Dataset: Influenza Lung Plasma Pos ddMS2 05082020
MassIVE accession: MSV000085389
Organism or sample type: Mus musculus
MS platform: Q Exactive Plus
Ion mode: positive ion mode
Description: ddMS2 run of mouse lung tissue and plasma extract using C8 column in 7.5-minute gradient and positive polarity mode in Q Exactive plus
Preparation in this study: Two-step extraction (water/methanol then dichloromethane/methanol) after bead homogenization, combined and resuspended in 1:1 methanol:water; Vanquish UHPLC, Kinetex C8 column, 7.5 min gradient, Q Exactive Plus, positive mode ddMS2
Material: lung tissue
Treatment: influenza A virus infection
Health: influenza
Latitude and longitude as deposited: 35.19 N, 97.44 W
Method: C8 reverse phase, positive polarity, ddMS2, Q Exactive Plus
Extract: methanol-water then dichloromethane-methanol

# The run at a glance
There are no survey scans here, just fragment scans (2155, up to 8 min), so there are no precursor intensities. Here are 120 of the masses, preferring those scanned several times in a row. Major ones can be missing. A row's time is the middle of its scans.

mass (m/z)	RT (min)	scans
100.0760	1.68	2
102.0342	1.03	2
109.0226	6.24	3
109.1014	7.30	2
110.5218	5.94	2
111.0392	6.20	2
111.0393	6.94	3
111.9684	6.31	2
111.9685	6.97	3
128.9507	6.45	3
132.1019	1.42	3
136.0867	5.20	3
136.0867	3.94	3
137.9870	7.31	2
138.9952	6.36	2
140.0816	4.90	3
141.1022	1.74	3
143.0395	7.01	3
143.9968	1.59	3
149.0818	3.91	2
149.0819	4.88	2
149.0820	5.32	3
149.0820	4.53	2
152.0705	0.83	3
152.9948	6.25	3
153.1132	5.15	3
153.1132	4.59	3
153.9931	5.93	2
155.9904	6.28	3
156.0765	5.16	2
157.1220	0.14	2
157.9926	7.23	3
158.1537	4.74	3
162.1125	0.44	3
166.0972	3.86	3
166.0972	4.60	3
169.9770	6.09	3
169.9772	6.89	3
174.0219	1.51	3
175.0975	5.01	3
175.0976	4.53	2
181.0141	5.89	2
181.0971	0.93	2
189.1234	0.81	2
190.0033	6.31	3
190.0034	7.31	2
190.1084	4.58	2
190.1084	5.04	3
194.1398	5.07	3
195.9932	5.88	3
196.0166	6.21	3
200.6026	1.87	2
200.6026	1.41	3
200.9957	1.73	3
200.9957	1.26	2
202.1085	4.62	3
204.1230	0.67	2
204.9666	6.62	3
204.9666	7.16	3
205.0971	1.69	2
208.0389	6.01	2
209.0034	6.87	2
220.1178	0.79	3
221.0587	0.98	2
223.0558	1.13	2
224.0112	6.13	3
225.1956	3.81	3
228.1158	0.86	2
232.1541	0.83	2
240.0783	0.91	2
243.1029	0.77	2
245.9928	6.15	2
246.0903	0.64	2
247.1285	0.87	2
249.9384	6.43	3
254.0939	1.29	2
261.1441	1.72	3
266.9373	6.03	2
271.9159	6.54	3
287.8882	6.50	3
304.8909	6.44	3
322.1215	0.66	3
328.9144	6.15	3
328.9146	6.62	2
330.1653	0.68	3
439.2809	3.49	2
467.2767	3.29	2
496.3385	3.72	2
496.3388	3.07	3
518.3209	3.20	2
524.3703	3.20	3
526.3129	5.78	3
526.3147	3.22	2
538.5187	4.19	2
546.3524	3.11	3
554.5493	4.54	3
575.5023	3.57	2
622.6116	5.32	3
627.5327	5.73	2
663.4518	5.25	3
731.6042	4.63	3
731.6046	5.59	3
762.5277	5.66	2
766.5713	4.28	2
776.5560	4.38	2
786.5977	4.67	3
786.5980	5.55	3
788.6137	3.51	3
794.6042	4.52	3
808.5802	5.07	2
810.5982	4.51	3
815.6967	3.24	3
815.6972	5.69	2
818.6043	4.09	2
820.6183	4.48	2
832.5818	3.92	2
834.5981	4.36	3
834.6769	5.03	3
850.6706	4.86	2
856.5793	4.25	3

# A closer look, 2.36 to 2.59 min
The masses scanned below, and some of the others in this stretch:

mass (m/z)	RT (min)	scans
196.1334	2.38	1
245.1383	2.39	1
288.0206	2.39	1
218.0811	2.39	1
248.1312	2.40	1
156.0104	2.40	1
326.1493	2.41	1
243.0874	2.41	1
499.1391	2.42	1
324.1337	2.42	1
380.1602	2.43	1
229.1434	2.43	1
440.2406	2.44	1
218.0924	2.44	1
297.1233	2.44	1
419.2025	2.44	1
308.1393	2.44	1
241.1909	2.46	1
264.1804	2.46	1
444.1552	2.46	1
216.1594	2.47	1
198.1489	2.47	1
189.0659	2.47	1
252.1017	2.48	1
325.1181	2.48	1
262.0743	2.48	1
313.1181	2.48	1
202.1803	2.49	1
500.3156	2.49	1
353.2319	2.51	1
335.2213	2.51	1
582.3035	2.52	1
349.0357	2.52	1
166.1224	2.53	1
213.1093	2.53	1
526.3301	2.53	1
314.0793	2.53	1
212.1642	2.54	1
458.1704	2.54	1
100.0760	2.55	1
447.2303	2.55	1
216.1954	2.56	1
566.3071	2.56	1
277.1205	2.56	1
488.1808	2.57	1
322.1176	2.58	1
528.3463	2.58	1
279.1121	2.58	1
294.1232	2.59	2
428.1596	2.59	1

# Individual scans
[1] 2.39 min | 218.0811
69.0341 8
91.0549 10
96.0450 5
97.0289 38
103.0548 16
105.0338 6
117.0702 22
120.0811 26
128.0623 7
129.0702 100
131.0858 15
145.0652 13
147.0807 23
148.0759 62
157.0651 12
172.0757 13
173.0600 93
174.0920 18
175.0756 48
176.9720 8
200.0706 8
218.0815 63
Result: Composition C12H12NO3+; not identified further. (p = 0.99).
Peak assignments:
69.0341 C4H5O+
91.0549 C7H7+
96.0450 C5H6NO+
97.0289 C5H5O2+
103.0548 C8H7+
105.0338 C7H5O+
117.0702 C9H9+
120.0811 C8H10N+
129.0702 C10H9+
131.0858 C10H11+
145.0652 C10H9O+
147.0807 C10H11O+
148.0759 C9H10NO+
157.0651 C11H9O+
172.0757 C11H10NO+
173.0600 C11H9O2+
174.0920 C11H12NO+
175.0756 C11H11O2+
200.0706 C12H10NO2+
218.0815 precursor

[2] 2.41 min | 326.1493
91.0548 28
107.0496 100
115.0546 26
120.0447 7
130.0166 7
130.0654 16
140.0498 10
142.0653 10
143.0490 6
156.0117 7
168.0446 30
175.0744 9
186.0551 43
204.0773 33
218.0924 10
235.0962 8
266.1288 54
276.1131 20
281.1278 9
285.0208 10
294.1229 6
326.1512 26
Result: C18H20N3O3+; most likely C18H19N3O3 as [M+H]+. No structure assigned. (p = 0.87).
Peak assignments:
91.0548 C7H7+
107.0496 C7H7O+
115.0546 C9H7+
120.0447 C7H6NO+
130.0654 C9H8N+
140.0498 C10H6N+
142.0653 C10H8N+
143.0490 C10H7O+
168.0446 C11H6NO+
186.0551 C11H8NO2+
204.0773 C10H10N3O2+
218.0924 C11H12N3O2+
266.1288 C16H16N3O+
276.1131 C17H14N3O+
326.1512 precursor

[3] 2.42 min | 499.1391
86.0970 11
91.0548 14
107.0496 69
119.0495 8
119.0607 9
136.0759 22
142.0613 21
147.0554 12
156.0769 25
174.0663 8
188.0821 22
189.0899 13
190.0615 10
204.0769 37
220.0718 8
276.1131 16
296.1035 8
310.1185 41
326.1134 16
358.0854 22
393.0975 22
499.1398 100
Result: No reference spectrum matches. No formula scored well. Low-mass fragments fit 156.0769 C6H10N3O2+, 142.0613 C5H8N3O2+, 119.0607 C7H7N2+, 107.0496 C7H7O+, 91.0548 C7H7+, 86.0970 C5H12N+. Often a marker: 91.0548 (benzyl or tropylium), 86.0970 (leucine or isoleucine immonium); isomers are possible.

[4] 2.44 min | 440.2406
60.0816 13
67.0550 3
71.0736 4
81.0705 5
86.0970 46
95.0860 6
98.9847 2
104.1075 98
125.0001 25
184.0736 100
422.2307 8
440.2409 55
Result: A weak lead: PC 11:0, C19H38NO8P, [M+H]+. (p = 0.95).
Peak assignments:
60.0816 C3H10N+
81.0705 C6H9+
86.0970 C5H12N+
95.0860 C7H11+
104.1075 C5H14NO+
125.0001 C2H6O4P+
184.0736 C5H15NO4P+
422.2307 C19H37NO7P+
440.2409 precursor

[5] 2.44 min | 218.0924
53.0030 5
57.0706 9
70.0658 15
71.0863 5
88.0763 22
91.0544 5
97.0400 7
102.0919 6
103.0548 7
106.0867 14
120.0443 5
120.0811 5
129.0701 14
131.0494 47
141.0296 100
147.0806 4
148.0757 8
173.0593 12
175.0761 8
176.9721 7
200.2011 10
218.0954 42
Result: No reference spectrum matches. No formula scored well. Low-mass fragments fit 129.0701 C10H9+, 106.0867 C4H12NO2+, 103.0548 C8H7+, 102.0919 C5H12NO+, 97.0400 C4H5N2O+, 88.0763 C4H10NO+, 71.0863 C5H11+, 70.0658 C4H8N+, 57.0706 C4H9+. Often a marker: 70.0658 (proline immonium); isomers are possible.

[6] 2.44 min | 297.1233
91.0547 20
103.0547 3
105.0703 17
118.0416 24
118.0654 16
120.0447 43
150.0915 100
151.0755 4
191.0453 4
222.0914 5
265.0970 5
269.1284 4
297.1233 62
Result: C17H17N2O3+; most likely C17H16N2O3 as [M+H]+. No structure assigned. (p = 0.85).
Peak assignments:
91.0547 C7H7+
105.0703 C8H9+
118.0416 C8H6O+•
118.0654 C8H8N+
120.0447 C7H6NO+
150.0915 C9H12NO+
222.0914 C15H12NO+
265.0970 C16H13N2O2+
297.1233 precursor

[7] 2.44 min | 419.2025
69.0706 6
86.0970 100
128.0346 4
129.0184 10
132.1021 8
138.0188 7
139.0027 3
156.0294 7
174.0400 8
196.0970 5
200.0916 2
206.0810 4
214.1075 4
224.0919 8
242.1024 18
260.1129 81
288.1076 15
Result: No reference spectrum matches. Ranked ion formulas (unconfirmed): C18H31N2O9+ 0.17. Low-mass fragments fit 86.0970 C5H12N+, 69.0706 C5H9+. Often a marker: 86.0970 (leucine or isoleucine immonium); isomers are possible.

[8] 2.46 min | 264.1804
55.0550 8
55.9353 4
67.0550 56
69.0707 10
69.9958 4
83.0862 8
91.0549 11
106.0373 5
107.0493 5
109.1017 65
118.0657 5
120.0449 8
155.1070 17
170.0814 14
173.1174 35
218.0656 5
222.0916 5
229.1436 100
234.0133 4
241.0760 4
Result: A weak lead: MG 9:1;O, C12H22O5, [M+NH4]+. (p = 0.54).
Peak assignments:
55.0550 C4H7+
67.0550 C5H7+
69.0707 C5H9+
83.0862 C6H11+
91.0549 C7H7+
107.0493 C7H7O+
109.1017 C8H13+
155.1070 C9H15O2+
173.1174 C9H17O3+
229.1436 C12H21O4+

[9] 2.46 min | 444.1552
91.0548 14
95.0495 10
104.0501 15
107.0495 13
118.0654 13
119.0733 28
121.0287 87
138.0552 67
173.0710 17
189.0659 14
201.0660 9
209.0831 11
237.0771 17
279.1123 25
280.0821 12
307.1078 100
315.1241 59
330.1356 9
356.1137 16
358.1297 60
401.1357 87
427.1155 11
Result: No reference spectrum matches. No formula scored well. Low-mass fragments fit 118.0654 C8H8N+, 107.0495 C7H7O+, 104.0501 C7H6N+, 95.0495 C6H7O+, 91.0548 C7H7+.

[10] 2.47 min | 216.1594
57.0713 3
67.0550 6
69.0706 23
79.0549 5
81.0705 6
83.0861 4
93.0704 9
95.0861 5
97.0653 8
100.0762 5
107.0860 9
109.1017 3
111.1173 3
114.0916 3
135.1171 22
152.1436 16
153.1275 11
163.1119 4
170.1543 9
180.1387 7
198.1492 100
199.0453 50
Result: C11H22NO3+; most likely C11H21NO3 as [M+H]+. No structure assigned. (p = 0.96).
Peak assignments:
67.0550 C5H7+
69.0706 C5H9+
79.0549 C6H7+
81.0705 C6H9+
93.0704 C7H9+
95.0861 C7H11+
97.0653 C6H9O+
100.0762 C5H10NO+
107.0860 C8H11+
135.1171 C10H15+
152.1436 C10H18N+
153.1275 C10H17O+
170.1543 C10H20NO+
180.1387 C11H18NO+
198.1492 C11H20NO2+

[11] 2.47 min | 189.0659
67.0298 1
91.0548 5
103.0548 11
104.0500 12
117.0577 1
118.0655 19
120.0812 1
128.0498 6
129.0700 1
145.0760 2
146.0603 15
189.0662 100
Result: Tentative composition C10H9N2O2+. (p = 0.53).
Peak assignments:
67.0298 C3H3N2+
91.0548 C7H7+
103.0548 C8H7+
104.0500 C7H6N+
118.0655 C8H8N+
128.0498 C9H6N+
145.0760 C9H9N2+
146.0603 C9H8NO+
189.0662 precursor

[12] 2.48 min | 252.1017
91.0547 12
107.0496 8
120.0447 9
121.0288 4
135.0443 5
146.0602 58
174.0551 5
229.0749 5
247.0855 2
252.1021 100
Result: Composition C16H14NO2+; not identified further. (p = 0.99).
Peak assignments:
91.0547 C7H7+
107.0496 C7H7O+
120.0447 C7H6NO+
121.0288 C7H5O2+
135.0443 C8H7O2+
146.0602 C9H8NO+
174.0551 C10H8NO2+
252.1021 precursor

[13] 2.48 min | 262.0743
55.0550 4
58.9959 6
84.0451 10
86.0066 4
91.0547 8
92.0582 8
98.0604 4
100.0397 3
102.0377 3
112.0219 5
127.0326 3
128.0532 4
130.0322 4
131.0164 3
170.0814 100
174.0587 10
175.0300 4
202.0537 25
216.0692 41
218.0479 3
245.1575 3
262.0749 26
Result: Tentative composition C10H16NO5S+. (p = 0.75).
Peak assignments:
58.9959 C2H3S+
84.0451 C4H6NO+
86.0066 C3H4NS+
91.0547 C7H7+
98.0604 C5H8NO+
112.0219 C5H6NS+
128.0532 C6H10NS+
130.0322 C5H8NOS+
170.0814 C8H12NO3+
174.0587 C7H12NO2S+
202.0537 C8H12NO3S+
216.0692 C9H14NO3S+
262.0749 precursor

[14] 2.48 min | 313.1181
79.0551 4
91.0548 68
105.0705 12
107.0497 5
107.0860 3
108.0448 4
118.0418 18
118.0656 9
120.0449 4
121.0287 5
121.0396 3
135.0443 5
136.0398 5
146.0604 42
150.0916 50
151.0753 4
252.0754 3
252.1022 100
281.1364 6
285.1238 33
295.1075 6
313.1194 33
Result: Tentative composition C17H17N2O4+. (p = 0.54).
Peak assignments:
79.0551 C6H7+
91.0548 C7H7+
105.0705 C8H9+
107.0497 C7H7O+
118.0418 C8H6O+•
118.0656 C8H8N+
121.0287 C7H5O2+
135.0443 C8H7O2+
136.0398 C7H6NO2+
146.0604 C9H8NO+
150.0916 C9H12NO+
252.1022 C16H14NO2+
285.1238 C16H17N2O3+
295.1075 C17H15N2O3+
313.1194 precursor

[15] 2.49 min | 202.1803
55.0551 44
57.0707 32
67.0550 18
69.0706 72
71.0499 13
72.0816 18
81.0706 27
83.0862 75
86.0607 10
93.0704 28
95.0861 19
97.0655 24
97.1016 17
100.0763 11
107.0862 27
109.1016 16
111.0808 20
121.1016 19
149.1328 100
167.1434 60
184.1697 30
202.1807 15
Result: Composition C11H24NO2+; not identified further. (p = 1.00).
Peak assignments:
55.0551 C4H7+
57.0707 C4H9+
67.0550 C5H7+
69.0706 C5H9+
71.0499 C4H7O+
72.0816 C4H10N+
81.0706 C6H9+
83.0862 C6H11+
86.0607 C4H8NO+
93.0704 C7H9+
95.0861 C7H11+
97.0655 C6H9O+
97.1016 C7H13+
100.0763 C5H10NO+
107.0862 C8H11+
109.1016 C8H13+
111.0808 C7H11O+
121.1016 C9H13+
149.1328 C11H17+
167.1434 C11H19O+
184.1697 C11H22NO+
202.1807 precursor

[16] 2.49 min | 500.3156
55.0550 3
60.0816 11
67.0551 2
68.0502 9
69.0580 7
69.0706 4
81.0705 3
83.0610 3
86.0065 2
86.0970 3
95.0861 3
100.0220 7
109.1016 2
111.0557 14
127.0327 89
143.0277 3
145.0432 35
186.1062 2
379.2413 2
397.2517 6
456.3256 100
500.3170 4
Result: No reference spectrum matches. No formula scored well. Low-mass fragments fit 111.0557 C5H7N2O+, 68.0502 C4H6N+, 60.0816 C3H10N+.

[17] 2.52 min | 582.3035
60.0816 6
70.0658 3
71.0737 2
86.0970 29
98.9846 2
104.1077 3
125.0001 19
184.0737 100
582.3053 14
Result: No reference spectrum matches. Ranked ion formulas (unconfirmed): C26H49NO11P+ 0.24. Low-mass fragments fit 86.0970 C5H12N+, 60.0816 C3H10N+.

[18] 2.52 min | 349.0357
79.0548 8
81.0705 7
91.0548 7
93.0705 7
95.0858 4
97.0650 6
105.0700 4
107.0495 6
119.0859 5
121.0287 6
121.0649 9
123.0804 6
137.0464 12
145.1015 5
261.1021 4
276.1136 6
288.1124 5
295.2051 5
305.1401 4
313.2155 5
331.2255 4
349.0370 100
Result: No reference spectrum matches. No formula scored well. Low-mass fragments fit 145.1015 C11H13+, 137.0464 C5H5N4O+, 119.0859 C9H11+, 107.0495 C7H7O+, 105.0700 C8H9+, 95.0858 C7H11+, 93.0705 C7H9+, 91.0548 C7H7+, 81.0705 C6H9+, 79.0548 C6H7+. Often a marker: 91.0548 (benzyl or tropylium); isomers are possible.

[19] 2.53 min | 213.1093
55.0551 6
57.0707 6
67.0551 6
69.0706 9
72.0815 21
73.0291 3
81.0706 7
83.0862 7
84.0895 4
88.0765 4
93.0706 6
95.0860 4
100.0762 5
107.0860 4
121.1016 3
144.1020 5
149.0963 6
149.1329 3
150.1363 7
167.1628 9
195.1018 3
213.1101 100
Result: Tentative composition C9H18NaO4+.

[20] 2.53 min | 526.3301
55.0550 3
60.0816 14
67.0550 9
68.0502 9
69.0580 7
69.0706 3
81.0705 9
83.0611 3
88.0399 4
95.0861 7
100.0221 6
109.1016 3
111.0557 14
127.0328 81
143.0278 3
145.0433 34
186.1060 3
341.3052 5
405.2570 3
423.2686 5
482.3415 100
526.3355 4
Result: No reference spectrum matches. No formula scored well. Low-mass fragments fit 111.0557 C5H7N2O+, 95.0861 C7H11+, 81.0705 C6H9+, 68.0502 C4H6N+, 67.0550 C5H7+, 60.0816 C3H10N+.

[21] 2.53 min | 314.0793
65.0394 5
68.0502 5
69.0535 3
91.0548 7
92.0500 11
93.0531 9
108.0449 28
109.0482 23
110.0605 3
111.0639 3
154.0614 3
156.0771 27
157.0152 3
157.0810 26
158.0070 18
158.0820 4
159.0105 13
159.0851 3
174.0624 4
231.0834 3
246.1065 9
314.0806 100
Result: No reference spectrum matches. No formula scored well. Low-mass fragments fit 156.0771 C6H10N3O2+, 154.0614 C6H8N3O2+, 110.0605 C6H8NO+, 108.0449 C6H6NO+, 92.0500 C6H6N+, 91.0548 C7H7+, 68.0502 C4H6N+, 65.0394 C5H5+. Often a marker: 91.0548 (benzyl or tropylium); isomers are possible.

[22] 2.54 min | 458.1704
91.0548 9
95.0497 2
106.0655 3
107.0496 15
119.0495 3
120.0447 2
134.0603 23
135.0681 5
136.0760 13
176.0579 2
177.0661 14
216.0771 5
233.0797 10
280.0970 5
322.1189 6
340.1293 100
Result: Tentative composition C26H24N3O5+. (p = 0.88).
Peak assignments:
91.0548 C7H7+
107.0496 C7H7O+
134.0603 C8H8NO+
136.0760 C8H10NO+
177.0661 C9H9N2O2+
216.0771 C11H10N3O2+
233.0797 C11H11N3O3+•
280.0970 C17H14NO3+
322.1189 C18H16N3O3+
340.1293 C18H18N3O4+

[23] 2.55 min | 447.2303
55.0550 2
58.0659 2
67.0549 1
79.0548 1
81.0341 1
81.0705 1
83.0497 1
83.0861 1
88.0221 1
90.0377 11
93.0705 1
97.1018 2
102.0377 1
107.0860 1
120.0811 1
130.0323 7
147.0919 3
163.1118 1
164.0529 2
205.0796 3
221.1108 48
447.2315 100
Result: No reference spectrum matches. Ranked ion formulas (unconfirmed): C24H35N2O4S+ 0.82. If right, neutral C24H34N2O4S, [M+H]+. Assuming C24H35N2O4S+: assigned product ions: 221.1108 C12H17N2S+, 205.0796 C11H13N2S+, 164.0529 C9H10NS+, 147.0919 C9H11N2+, 130.0323 C5H8NOS+, 90.0377 C3H8NS+.

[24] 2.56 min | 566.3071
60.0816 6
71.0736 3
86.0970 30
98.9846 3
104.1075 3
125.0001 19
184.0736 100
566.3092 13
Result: Tentative composition C24H50NNaO10P+. Another ion of the same compound would help confirm this. (p = 0.77).
Peak assignments:
60.0816 C3H10N+
86.0970 C5H12N+
566.3092 precursor

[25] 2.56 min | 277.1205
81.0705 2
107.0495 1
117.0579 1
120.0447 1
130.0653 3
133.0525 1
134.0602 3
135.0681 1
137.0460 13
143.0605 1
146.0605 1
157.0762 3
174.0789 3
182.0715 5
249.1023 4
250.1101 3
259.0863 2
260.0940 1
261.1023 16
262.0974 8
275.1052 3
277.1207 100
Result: Tentative composition C15H13N6+. (p = 0.64).
Peak assignments:
130.0653 C9H8N+
134.0602 C6H6N4+•
143.0605 C9H7N2+
157.0762 C10H9N2+
174.0789 C8H8N5+
182.0715 C11H8N3+
249.1023 C14H11N5+•
250.1101 C14H12N5+
259.0863 C15H9N5+•
260.0940 C15H10N5+
261.1023 C15H11N5+•
262.0974 C14H10N6+•
277.1207 precursor

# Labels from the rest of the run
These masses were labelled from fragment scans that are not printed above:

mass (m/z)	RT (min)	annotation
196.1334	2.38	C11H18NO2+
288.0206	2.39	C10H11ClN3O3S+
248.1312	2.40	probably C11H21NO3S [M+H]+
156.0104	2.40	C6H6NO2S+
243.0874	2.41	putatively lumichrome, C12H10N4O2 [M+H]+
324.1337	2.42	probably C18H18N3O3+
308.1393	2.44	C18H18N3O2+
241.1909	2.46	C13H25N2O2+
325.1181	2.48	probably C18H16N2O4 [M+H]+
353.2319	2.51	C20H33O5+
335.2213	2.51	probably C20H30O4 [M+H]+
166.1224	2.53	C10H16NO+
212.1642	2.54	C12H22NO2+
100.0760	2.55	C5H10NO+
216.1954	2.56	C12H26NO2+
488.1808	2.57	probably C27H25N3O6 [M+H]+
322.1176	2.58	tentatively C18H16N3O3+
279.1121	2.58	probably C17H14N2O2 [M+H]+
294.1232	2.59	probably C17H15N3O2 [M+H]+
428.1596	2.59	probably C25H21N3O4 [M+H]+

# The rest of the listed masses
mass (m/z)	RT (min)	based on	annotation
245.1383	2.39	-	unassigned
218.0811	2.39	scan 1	C12H12NO3+
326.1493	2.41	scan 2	probably C18H19N3O3 [M+H]+
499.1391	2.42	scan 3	unassigned
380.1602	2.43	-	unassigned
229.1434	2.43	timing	probably [M+H-H2O]+ of the molecule that gives 264.1804 (tentatively MG 9:1;O)
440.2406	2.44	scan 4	tentatively PC 11:0, C19H38NO8P [M+H]+
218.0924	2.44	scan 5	unassigned
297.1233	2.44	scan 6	probably C17H16N2O3 [M+H]+
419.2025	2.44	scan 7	unassigned
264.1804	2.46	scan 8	tentatively MG 9:1;O, C12H22O5 [M+NH4]+
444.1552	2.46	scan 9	unassigned
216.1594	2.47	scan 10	probably C11H21NO3 [M+H]+
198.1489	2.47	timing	probably [M+H-H2O]+ of the molecule that gives 216.1594 (C11H21NO3)
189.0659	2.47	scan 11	tentatively C10H9N2O2+
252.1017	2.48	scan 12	C16H14NO2+
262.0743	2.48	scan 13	tentatively C10H16NO5S+
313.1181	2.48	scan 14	tentatively C17H17N2O4+
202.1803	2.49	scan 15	C11H24NO2+
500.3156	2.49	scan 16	unassigned
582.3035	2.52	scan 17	unassigned
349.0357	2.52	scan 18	unassigned
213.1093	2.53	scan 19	tentatively C9H18NaO4+
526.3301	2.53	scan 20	unassigned
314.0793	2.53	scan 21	unassigned
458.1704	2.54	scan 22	tentatively C26H24N3O5+
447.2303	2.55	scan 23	unassigned
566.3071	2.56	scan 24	tentatively C24H50NNaO10P+
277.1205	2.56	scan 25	tentatively C15H13N6+
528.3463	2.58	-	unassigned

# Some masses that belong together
- At 2.46 min, 2 masses probably come from one molecule, tentatively MG 9:1;O (C12H22O5): 264.1804 [M+NH4]+ and 229.1434 [M+H-H2O]+.
- At 2.47 min, 2 masses probably come from one molecule, C11H21NO3: 216.1594 [M+H]+ and 198.1489 [M+H-H2O]+.